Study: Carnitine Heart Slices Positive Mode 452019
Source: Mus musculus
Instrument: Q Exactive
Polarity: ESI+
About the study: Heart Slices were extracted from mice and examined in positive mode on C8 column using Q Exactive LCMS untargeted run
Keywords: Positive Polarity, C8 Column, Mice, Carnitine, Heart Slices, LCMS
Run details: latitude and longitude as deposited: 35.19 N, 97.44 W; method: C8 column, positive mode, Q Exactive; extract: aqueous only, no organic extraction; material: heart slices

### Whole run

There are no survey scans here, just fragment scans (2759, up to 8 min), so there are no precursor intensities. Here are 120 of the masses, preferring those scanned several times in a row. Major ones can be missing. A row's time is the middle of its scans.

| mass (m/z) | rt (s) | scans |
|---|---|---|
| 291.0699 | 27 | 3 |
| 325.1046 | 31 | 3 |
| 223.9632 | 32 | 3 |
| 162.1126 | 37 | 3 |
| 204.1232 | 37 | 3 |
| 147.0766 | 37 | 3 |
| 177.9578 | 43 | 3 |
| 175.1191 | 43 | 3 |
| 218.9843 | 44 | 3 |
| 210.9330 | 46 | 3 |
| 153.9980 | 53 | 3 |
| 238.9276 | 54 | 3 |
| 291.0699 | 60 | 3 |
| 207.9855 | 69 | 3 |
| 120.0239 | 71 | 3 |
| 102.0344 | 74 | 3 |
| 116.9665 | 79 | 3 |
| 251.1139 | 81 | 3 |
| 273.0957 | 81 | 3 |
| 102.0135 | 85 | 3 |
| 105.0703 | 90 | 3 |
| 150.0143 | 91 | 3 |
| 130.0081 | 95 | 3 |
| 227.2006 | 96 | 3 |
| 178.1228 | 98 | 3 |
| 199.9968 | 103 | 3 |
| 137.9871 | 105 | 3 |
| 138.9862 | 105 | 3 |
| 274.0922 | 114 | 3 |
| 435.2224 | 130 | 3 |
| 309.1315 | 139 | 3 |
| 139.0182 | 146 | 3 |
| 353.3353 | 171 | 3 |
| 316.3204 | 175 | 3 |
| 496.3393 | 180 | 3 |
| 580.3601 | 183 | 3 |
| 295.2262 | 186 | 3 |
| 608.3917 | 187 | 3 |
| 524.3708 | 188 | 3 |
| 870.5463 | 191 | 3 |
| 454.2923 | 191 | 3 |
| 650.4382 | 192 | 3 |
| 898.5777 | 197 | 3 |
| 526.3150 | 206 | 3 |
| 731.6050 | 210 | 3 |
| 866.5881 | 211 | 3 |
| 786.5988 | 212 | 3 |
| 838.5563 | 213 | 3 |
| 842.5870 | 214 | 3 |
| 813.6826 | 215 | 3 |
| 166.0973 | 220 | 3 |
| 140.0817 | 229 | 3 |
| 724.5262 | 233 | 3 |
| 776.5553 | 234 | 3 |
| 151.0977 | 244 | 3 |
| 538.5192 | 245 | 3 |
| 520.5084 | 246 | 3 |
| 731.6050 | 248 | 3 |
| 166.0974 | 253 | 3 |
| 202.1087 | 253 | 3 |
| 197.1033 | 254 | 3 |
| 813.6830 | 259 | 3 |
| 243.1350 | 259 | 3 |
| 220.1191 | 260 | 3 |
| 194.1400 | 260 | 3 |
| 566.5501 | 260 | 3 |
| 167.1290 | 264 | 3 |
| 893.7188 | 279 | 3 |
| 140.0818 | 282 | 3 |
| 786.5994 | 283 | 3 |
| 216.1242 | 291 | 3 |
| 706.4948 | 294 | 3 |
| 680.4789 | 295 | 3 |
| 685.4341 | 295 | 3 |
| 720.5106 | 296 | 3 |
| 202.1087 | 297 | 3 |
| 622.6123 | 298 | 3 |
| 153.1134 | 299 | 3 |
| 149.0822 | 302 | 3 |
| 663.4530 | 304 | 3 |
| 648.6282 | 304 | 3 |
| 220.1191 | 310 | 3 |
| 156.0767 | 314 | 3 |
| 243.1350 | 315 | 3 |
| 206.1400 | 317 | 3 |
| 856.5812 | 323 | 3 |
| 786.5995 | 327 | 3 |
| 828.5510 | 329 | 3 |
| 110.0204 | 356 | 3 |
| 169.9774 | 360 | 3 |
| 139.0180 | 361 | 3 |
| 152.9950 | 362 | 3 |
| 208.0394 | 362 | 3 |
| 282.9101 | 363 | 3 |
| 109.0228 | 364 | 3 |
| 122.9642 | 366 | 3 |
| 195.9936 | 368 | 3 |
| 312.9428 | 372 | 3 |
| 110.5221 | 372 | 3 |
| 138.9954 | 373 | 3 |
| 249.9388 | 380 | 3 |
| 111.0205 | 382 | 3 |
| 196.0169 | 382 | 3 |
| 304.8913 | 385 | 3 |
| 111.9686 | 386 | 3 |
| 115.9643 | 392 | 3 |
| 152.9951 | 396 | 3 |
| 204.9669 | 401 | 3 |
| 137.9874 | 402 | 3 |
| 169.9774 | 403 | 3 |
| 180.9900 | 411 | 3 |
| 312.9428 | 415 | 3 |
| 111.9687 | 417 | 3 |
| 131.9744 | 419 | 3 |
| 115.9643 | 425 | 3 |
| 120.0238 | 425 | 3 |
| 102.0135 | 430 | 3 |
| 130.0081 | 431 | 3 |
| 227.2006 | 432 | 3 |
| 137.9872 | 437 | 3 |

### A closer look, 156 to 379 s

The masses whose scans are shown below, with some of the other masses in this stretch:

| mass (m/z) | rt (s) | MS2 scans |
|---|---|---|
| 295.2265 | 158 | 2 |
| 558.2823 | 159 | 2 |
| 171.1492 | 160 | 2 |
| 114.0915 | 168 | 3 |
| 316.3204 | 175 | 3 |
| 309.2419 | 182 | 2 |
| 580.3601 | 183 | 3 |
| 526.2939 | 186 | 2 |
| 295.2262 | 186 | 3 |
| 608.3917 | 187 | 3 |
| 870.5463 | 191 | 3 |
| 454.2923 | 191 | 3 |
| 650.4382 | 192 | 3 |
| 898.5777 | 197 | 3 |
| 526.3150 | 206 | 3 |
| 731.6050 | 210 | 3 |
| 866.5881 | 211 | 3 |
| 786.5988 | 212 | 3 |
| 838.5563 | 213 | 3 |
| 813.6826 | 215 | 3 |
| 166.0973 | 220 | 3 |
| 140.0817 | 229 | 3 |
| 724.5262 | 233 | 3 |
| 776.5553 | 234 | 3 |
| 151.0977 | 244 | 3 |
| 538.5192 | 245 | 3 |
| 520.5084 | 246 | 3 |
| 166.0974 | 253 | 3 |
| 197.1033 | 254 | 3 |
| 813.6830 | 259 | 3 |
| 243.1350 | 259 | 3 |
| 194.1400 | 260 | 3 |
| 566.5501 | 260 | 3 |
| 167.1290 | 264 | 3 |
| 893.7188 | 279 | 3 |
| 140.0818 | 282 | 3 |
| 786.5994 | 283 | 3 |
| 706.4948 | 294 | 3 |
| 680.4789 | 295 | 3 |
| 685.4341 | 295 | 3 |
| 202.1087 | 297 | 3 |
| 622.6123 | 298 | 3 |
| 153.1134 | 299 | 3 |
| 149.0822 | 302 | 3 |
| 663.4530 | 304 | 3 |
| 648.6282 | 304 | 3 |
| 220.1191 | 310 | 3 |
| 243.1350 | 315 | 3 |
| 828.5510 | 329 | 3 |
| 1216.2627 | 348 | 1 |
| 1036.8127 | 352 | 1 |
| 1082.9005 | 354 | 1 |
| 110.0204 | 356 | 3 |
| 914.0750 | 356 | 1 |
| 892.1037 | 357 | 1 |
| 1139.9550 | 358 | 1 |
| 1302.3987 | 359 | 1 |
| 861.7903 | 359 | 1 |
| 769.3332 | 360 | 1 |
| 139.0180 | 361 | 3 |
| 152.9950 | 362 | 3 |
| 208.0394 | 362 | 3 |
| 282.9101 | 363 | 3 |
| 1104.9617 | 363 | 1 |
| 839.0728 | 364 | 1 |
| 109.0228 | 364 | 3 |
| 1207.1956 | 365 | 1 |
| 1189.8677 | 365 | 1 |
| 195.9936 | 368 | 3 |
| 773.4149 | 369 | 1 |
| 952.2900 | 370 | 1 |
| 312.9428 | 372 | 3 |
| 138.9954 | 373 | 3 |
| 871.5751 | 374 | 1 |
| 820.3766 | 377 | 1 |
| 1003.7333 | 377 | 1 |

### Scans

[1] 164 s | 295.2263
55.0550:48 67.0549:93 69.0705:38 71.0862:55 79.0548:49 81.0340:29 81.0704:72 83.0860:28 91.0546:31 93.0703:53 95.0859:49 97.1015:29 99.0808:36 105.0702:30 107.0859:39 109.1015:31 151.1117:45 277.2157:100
The ion is C18H31O3+.
Peak assignments:
55.0550 C4H7+
67.0549 C5H7+
69.0705 C5H9+
71.0862 C5H11+
79.0548 C6H7+
81.0340 C5H5O+
81.0704 C6H9+
83.0860 C6H11+
91.0546 C7H7+
93.0703 C7H9+
95.0859 C7H11+
97.1015 C7H13+
99.0808 C6H11O+
105.0702 C8H9+
107.0859 C8H11+
109.1015 C8H13+
151.1117 C10H15O+

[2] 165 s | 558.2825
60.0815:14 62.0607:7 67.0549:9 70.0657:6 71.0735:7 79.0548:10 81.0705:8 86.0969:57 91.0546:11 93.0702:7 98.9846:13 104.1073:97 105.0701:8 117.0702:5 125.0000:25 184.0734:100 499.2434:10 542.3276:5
Small ions: 105.0701 C8H9+, 104.1073 C5H14NO+, 93.0702 C7H9+, 91.0546 C7H7+, 86.0969 C5H12N+, 81.0705 C6H9+, 79.0548 C6H7+, 70.0657 C4H8N+, 67.0549 C5H7+, 62.0607 C2H8NO+, 60.0815 C3H10N+.

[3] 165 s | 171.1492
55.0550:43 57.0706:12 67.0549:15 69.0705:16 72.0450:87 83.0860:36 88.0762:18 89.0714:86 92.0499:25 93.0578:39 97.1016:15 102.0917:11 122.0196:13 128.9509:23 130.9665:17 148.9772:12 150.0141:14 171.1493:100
Likely formula C9H18N2O ([M+H]+, ion C9H19N2O+).
Chance of each structure:
3-Cyclohexyl-1,1-dimethylurea, CN(C)C(=O)NC1CCCCC1 as [M+H]+: 0.06
2-cyclohexyloxypropanenitrile, CC(C#N)OC1CCCCC1 as [M+NH4]+: 0.04
not listed: 0.90
Peak assignments:
55.0550 C4H7+
57.0706 C4H9+
67.0549 C5H7+
69.0705 C5H9+
72.0450 C3H6NO+ loss of C6H13N
83.0860 C6H11+ loss of C3H8N2O
88.0762 C4H10NO+ loss of C5H9N
89.0714 C3H9N2O+ loss of C6H10
92.0499 C6H6N+
93.0578 C6H7N+•
97.1016 C7H13+ loss of C2H6N2O
102.0917 C5H12NO+ loss of C4H7N
171.1493 precursor

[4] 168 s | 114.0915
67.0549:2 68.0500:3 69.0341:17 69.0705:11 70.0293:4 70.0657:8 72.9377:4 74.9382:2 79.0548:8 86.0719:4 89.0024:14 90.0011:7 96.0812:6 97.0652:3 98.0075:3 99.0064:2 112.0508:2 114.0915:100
Likely formula C6H11NO ([M+H]+, ion C6H12NO+).
Chance of each structure:
Caprolactam, OC1=NCCCCC1 as [M+H]+: 0.43
Aminocaproic acid, NCCCCCC(=O)O as [M+H-H2O]+: 0.05
not listed: 0.52
Peak assignments:
67.0549 C5H7+ loss of CH5NO
68.0500 C4H6N+ loss of C2H6O
69.0341 C4H5O+ loss of C2H7N
69.0705 C5H9+ loss of CH3NO
70.0293 C3H4NO+ loss of C3H8
70.0657 C4H8N+ loss of C2H4O
79.0548 C6H7+ loss of H2O + NH3
96.0812 C6H10N+ loss of H2O
97.0652 C6H9O+ loss of NH3
114.0915 precursor

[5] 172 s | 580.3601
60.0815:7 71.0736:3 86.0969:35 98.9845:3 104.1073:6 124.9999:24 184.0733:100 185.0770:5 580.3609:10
Likely formula C28H54NO9P ([M+H]+, ion C28H55NO9P+). Likely class: Glycerophospholipids.
Peak assignments:
60.0815 C3H10N+
86.0969 C5H12N+
104.1073 C5H14NO+
124.9999 C2H6O4P+
184.0733 C5H15NO4P+
580.3609 precursor

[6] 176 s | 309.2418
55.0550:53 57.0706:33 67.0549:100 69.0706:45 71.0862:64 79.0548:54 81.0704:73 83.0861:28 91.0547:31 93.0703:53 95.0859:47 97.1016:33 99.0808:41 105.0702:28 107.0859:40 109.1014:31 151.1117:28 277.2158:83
Neutral losses: CH4O to 277.2158. Small ions: 109.1014 C8H13+, 107.0859 C8H11+, 105.0702 C8H9+, 99.0808 C6H11O+, 97.1016 C7H13+, 95.0859 C7H11+, 93.0703 C7H9+, 91.0547 C7H7+, 83.0861 C6H11+, 81.0704 C6H9+, 79.0548 C6H7+, 71.0862 C5H11+, 69.0706 C5H9+, 67.0549 C5H7+, 57.0706 C4H9+, 55.0550 C4H7+.

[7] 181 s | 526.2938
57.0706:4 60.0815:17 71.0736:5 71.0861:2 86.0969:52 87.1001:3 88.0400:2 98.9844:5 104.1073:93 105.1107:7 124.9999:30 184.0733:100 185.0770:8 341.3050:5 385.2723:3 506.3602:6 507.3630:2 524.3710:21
Small ions: 104.1073 C5H14NO+, 86.0969 C5H12N+, 60.0815 C3H10N+. Formula candidates: C27H45NO7P+, score 0.20.

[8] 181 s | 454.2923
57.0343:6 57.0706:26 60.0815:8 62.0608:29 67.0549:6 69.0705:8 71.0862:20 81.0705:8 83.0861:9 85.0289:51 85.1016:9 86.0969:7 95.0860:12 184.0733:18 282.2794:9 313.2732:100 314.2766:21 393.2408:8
The ion is C21H45NO7P+. Likely class: Glycerophospholipids.
Peak assignments:
57.0343 C3H5O+
57.0706 C4H9+
60.0815 C3H10N+
62.0608 C2H8NO+
67.0549 C5H7+
69.0705 C5H9+
71.0862 C5H11+
81.0705 C6H9+
83.0861 C6H11+
85.0289 C4H5O2+
85.1016 C6H13+
86.0969 C5H12N+
95.0860 C7H11+
184.0733 C5H15NO4P+
282.2794 C18H36NO+
393.2408 C19H38O6P+ loss of C2H7NO

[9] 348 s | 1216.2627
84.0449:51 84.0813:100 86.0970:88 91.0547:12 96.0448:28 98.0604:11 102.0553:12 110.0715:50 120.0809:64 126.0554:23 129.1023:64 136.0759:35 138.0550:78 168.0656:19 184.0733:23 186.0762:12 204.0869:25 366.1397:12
Small ions: 126.0554 C6H8NO2+, 120.0809 C8H10N+, 110.0715 C5H8N3+, 102.0553 C4H8NO2+, 98.0604 C5H8NO+, 96.0448 C5H6NO+, 91.0547 C7H7+, 86.0970 C5H12N+, 84.0813 C5H10N+, 84.0449 C4H6NO+.

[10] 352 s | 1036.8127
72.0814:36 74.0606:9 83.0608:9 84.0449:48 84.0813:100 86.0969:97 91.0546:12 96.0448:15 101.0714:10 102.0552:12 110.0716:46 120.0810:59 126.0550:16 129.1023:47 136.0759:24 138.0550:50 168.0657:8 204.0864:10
Small ions: 120.0810 C8H10N+, 110.0716 C5H8N3+, 102.0552 C4H8NO2+, 101.0714 C4H9N2O+, 96.0448 C5H6NO+, 91.0546 C7H7+, 86.0969 C5H12N+, 84.0813 C5H10N+, 84.0449 C4H6NO+, 83.0608 C4H7N2+, 74.0606 C3H8NO+, 72.0814 C4H10N+.

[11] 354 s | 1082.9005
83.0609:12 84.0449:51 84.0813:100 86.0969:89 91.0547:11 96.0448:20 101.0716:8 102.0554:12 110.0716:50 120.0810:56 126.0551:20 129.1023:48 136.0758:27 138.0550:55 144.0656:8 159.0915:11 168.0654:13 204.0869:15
Small ions: 159.0915 C10H11N2+, 144.0656 C6H10NO3+, 120.0810 C8H10N+, 110.0716 C5H8N3+, 102.0554 C4H8NO2+, 101.0716 C4H9N2O+, 96.0448 C5H6NO+, 91.0547 C7H7+, 86.0969 C5H12N+, 84.0813 C5H10N+, 84.0449 C4H6NO+, 83.0609 C4H7N2+.

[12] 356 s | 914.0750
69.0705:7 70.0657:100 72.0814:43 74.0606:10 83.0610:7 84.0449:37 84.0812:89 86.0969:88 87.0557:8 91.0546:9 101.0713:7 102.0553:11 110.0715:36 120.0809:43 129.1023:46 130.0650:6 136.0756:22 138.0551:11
Small ions: 130.0650 C9H8N+, 120.0809 C8H10N+, 110.0715 C5H8N3+, 102.0553 C4H8NO2+, 101.0713 C4H9N2O+, 91.0546 C7H7+, 87.0557 C3H7N2O+, 86.0969 C5H12N+, 84.0812 C5H10N+, 84.0449 C4H6NO+, 83.0610 C4H7N2+, 74.0606 C3H8NO+, 72.0814 C4H10N+, 70.0657 C4H8N+, 69.0705 C5H9+.

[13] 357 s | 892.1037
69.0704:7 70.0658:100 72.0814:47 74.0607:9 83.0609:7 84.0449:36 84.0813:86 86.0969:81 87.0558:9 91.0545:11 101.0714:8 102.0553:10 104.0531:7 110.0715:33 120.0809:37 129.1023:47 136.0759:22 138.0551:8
Small ions: 120.0809 C8H10N+, 110.0715 C5H8N3+, 102.0553 C4H8NO2+, 101.0714 C4H9N2O+, 91.0545 C7H7+, 87.0558 C3H7N2O+, 86.0969 C5H12N+, 84.0813 C5H10N+, 84.0449 C4H6NO+, 83.0609 C4H7N2+, 74.0607 C3H8NO+, 72.0814 C4H10N+, 70.0658 C4H8N+, 69.0704 C5H9+.

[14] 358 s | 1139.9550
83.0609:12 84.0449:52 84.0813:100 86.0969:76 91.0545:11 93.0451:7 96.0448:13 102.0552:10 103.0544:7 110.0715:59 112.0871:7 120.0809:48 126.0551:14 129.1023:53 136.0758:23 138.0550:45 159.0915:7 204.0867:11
Small ions: 159.0915 C10H11N2+, 120.0809 C8H10N+, 112.0871 C5H10N3+, 110.0715 C5H8N3+, 103.0544 C8H7+, 102.0552 C4H8NO2+, 96.0448 C5H6NO+, 93.0451 C5H5N2+, 91.0545 C7H7+, 86.0969 C5H12N+, 84.0813 C5H10N+, 84.0449 C4H6NO+, 83.0609 C4H7N2+.

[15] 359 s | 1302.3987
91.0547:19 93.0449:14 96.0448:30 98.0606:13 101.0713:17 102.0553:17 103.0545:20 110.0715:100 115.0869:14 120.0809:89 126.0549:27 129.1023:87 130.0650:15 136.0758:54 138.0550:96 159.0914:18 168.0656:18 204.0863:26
Small ions: 159.0914 C10H11N2+, 130.0650 C9H8N+, 120.0809 C8H10N+, 115.0869 C5H11N2O+, 110.0715 C5H8N3+, 103.0545 C8H7+, 102.0553 C4H8NO2+, 101.0713 C4H9N2O+, 98.0606 C5H8NO+, 96.0448 C5H6NO+, 93.0449 C5H5N2+, 91.0547 C7H7+.

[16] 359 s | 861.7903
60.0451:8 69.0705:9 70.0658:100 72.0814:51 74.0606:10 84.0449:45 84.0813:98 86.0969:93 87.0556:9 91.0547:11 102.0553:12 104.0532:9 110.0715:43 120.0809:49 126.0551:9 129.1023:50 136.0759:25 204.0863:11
Small ions: 126.0551 C6H8NO2+, 120.0809 C8H10N+, 110.0715 C5H8N3+, 102.0553 C4H8NO2+, 91.0547 C7H7+, 87.0556 C3H7N2O+, 86.0969 C5H12N+, 84.0813 C5H10N+, 84.0449 C4H6NO+, 74.0606 C3H8NO+, 72.0814 C4H10N+, 70.0658 C4H8N+, 69.0705 C5H9+, 60.0451 C2H6NO+.

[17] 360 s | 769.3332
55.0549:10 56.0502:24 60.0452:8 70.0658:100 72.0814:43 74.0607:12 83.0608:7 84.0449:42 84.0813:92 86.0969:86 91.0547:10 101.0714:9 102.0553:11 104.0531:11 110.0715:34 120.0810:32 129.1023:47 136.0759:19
Small ions: 120.0810 C8H10N+, 110.0715 C5H8N3+, 102.0553 C4H8NO2+, 101.0714 C4H9N2O+, 91.0547 C7H7+, 86.0969 C5H12N+, 84.0813 C5H10N+, 84.0449 C4H6NO+, 83.0608 C4H7N2+, 74.0607 C3H8NO+, 72.0814 C4H10N+, 70.0658 C4H8N+, 60.0452 C2H6NO+, 56.0502 C3H6N+, 55.0549 C4H7+.

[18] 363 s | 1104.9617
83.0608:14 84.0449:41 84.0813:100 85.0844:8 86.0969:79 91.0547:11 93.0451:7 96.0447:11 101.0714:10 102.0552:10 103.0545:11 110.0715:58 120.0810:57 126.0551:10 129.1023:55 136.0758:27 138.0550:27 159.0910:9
Small ions: 120.0810 C8H10N+, 110.0715 C5H8N3+, 103.0545 C8H7+, 102.0552 C4H8NO2+, 101.0714 C4H9N2O+, 96.0447 C5H6NO+, 93.0451 C5H5N2+, 91.0547 C7H7+, 86.0969 C5H12N+, 84.0813 C5H10N+, 84.0449 C4H6NO+, 83.0608 C4H7N2+.

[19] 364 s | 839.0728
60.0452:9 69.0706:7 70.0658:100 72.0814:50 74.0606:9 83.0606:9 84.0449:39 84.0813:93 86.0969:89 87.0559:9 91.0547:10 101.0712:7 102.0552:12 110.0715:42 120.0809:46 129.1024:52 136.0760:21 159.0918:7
Small ions: 159.0918 C10H11N2+, 136.0760 C8H10NO+, 120.0809 C8H10N+, 110.0715 C5H8N3+, 102.0552 C4H8NO2+, 101.0712 C4H9N2O+, 91.0547 C7H7+, 87.0559 C3H7N2O+, 86.0969 C5H12N+, 84.0813 C5H10N+, 84.0449 C4H6NO+, 83.0606 C4H7N2+, 74.0606 C3H8NO+, 72.0814 C4H10N+, 70.0658 C4H8N+, 69.0706 C5H9+, 60.0452 C2H6NO+.

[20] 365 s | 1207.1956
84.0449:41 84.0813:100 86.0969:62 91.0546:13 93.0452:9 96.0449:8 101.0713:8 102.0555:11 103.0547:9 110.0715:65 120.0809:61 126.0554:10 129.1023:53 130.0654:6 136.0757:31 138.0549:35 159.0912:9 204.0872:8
Small ions: 130.0654 C9H8N+, 126.0554 C6H8NO2+, 120.0809 C8H10N+, 110.0715 C5H8N3+, 103.0547 C8H7+, 102.0555 C4H8NO2+, 101.0713 C4H9N2O+, 96.0449 C5H6NO+, 93.0452 C5H5N2+, 91.0546 C7H7+, 86.0969 C5H12N+, 84.0813 C5H10N+, 84.0449 C4H6NO+.

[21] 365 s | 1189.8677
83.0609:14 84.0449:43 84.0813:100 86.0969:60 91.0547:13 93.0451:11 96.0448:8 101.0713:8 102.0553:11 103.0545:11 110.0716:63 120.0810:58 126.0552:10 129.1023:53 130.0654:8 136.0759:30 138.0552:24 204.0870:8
Small ions: 130.0654 C9H8N+, 126.0552 C6H8NO2+, 120.0810 C8H10N+, 110.0716 C5H8N3+, 103.0545 C8H7+, 102.0553 C4H8NO2+, 101.0713 C4H9N2O+, 96.0448 C5H6NO+, 93.0451 C5H5N2+, 91.0547 C7H7+, 86.0969 C5H12N+, 84.0813 C5H10N+, 84.0449 C4H6NO+, 83.0609 C4H7N2+.

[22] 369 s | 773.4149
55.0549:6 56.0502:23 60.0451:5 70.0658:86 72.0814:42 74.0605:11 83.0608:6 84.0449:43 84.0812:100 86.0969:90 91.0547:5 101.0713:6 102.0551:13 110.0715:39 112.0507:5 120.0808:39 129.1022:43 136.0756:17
Small ions: 120.0808 C8H10N+, 110.0715 C5H8N3+, 102.0551 C4H8NO2+, 101.0713 C4H9N2O+, 91.0547 C7H7+, 86.0969 C5H12N+, 84.0812 C5H10N+, 84.0449 C4H6NO+, 83.0608 C4H7N2+, 74.0605 C3H8NO+, 72.0814 C4H10N+, 70.0658 C4H8N+, 56.0502 C3H6N+, 55.0549 C4H7+.

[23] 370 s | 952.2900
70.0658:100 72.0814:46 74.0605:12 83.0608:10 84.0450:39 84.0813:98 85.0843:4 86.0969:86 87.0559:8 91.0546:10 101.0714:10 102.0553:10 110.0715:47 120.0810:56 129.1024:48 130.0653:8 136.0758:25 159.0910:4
Small ions: 130.0653 C9H8N+, 120.0810 C8H10N+, 110.0715 C5H8N3+, 102.0553 C4H8NO2+, 101.0714 C4H9N2O+, 91.0546 C7H7+, 87.0559 C3H7N2O+, 86.0969 C5H12N+, 84.0813 C5H10N+, 84.0450 C4H6NO+, 83.0608 C4H7N2+, 74.0605 C3H8NO+, 72.0814 C4H10N+, 70.0658 C4H8N+.

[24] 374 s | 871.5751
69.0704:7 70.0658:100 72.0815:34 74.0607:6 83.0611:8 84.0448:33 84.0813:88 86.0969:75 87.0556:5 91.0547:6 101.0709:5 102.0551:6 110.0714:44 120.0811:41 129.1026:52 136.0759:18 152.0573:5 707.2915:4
Small ions: 129.1026 C6H13N2O+, 120.0811 C8H10N+, 110.0714 C5H8N3+, 102.0551 C4H8NO2+, 101.0709 C4H9N2O+, 91.0547 C7H7+, 86.0969 C5H12N+, 84.0813 C5H10N+, 84.0448 C4H6NO+, 83.0611 C4H7N2+, 74.0607 C3H8NO+, 72.0815 C4H10N+, 70.0658 C4H8N+, 69.0704 C5H9+.

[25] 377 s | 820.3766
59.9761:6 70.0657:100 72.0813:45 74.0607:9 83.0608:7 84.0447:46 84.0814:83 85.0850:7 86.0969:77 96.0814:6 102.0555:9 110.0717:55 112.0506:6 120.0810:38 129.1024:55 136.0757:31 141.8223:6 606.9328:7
Small ions: 120.0810 C8H10N+, 112.0506 C4H6N3O+, 110.0717 C5H8N3+, 102.0555 C4H8NO2+, 96.0814 C6H10N+, 86.0969 C5H12N+, 84.0814 C5H10N+, 84.0447 C4H6NO+, 83.0608 C4H7N2+, 74.0607 C3H8NO+, 72.0813 C4H10N+, 70.0657 C4H8N+.

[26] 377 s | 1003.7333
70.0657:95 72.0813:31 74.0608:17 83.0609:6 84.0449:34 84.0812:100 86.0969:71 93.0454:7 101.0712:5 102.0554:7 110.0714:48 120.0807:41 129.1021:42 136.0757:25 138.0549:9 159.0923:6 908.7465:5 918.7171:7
Small ions: 159.0923 C10H11N2+, 120.0807 C8H10N+, 110.0714 C5H8N3+, 102.0554 C4H8NO2+, 101.0712 C4H9N2O+, 93.0454 C5H5N2+, 86.0969 C5H12N+, 84.0812 C5H10N+, 84.0449 C4H6NO+, 83.0609 C4H7N2+, 74.0608 C3H8NO+, 72.0813 C4H10N+, 70.0657 C4H8N+.

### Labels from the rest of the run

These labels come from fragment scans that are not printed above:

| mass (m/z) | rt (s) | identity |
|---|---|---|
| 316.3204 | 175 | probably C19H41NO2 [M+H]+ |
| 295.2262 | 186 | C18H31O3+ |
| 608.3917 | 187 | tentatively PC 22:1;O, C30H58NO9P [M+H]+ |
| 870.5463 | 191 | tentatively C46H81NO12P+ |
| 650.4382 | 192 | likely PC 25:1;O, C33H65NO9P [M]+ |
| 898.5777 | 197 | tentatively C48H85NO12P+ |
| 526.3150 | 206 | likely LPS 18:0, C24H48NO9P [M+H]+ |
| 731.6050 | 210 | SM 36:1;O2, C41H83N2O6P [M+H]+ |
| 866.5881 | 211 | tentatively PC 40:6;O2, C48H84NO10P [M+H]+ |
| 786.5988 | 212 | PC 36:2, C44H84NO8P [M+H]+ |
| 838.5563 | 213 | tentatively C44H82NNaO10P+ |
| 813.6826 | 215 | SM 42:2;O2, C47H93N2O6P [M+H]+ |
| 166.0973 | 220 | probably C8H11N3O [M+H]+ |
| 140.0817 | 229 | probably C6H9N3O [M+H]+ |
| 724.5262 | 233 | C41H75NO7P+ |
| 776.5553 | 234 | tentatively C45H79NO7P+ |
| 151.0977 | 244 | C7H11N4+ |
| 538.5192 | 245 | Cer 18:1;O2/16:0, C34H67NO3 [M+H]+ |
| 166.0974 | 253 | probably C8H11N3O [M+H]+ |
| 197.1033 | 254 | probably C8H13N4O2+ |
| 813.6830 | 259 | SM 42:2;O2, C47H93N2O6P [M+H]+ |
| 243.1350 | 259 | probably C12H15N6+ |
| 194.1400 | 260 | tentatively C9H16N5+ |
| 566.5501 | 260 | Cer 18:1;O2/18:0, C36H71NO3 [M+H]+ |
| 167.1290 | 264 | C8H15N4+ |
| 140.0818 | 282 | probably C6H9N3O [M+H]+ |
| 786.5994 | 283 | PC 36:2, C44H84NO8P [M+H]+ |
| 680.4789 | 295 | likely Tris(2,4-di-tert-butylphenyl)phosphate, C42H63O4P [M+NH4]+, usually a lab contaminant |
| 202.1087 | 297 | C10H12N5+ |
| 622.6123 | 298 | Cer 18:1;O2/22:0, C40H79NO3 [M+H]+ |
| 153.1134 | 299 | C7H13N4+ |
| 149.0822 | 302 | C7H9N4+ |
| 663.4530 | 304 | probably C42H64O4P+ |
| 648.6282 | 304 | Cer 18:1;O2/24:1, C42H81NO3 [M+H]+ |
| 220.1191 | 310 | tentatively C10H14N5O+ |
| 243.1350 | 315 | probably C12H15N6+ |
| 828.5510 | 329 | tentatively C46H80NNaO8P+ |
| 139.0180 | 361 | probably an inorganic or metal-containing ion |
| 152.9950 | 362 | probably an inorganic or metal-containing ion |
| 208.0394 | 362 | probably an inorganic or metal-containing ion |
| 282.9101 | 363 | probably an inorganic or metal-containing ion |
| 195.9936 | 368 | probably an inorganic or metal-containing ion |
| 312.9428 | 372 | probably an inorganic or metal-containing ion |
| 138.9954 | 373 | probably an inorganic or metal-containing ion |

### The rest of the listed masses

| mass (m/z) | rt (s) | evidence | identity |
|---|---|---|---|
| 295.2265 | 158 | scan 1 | C18H31O3+ |
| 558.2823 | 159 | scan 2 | unknown |
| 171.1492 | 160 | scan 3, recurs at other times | probably C9H18N2O [M+H]+ (perhaps background, or a peak's tail) |
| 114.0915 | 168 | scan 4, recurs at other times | probably C6H11NO [M+H]+ (perhaps background, or a peak's tail) |
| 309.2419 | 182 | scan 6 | unknown |
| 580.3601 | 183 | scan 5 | probably C28H54NO9P [M+H]+ |
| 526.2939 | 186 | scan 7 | unknown |
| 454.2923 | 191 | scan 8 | C21H45NO7P+ |
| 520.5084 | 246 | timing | probably [M+H-H2O]+ of the molecule that gives 538.5192 (Cer 18:1;O2/16:0) |
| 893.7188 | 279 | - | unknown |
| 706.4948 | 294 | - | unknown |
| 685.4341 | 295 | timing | probably [M+Na]+ of the molecule that gives 680.4789 (likely Tris(2,4-di-tert-butylphenyl)phosphate), usually a lab contaminant |
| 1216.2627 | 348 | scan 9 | unknown |
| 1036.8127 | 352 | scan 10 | unknown |
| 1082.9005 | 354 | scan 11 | unknown |
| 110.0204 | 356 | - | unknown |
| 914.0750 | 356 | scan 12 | unknown |
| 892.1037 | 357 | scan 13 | unknown |
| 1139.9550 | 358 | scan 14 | unknown |
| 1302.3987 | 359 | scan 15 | unknown |
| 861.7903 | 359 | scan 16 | unknown |
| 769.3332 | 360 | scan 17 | unknown |
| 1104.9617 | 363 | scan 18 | unknown |
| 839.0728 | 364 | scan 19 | unknown |
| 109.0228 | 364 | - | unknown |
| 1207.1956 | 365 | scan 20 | unknown |
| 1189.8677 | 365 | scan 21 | unknown |
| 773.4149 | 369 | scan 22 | unknown |
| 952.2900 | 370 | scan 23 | unknown |
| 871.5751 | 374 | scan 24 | unknown |
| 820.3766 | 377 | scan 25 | unknown |
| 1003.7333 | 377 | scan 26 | unknown |

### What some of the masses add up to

- At 245 s, 2 masses probably come from one molecule, Cer 18:1;O2/16:0 (C34H67NO3): 538.5192 [M+H]+ and 520.5084 [M+H-H2O]+.
- At 295 s, 2 masses probably come from one molecule, likely Tris(2,4-di-tert-butylphenyl)phosphate (C42H63O4P), usually a lab contaminant: 680.4789 [M+NH4]+ and 685.4341 [M+Na]+.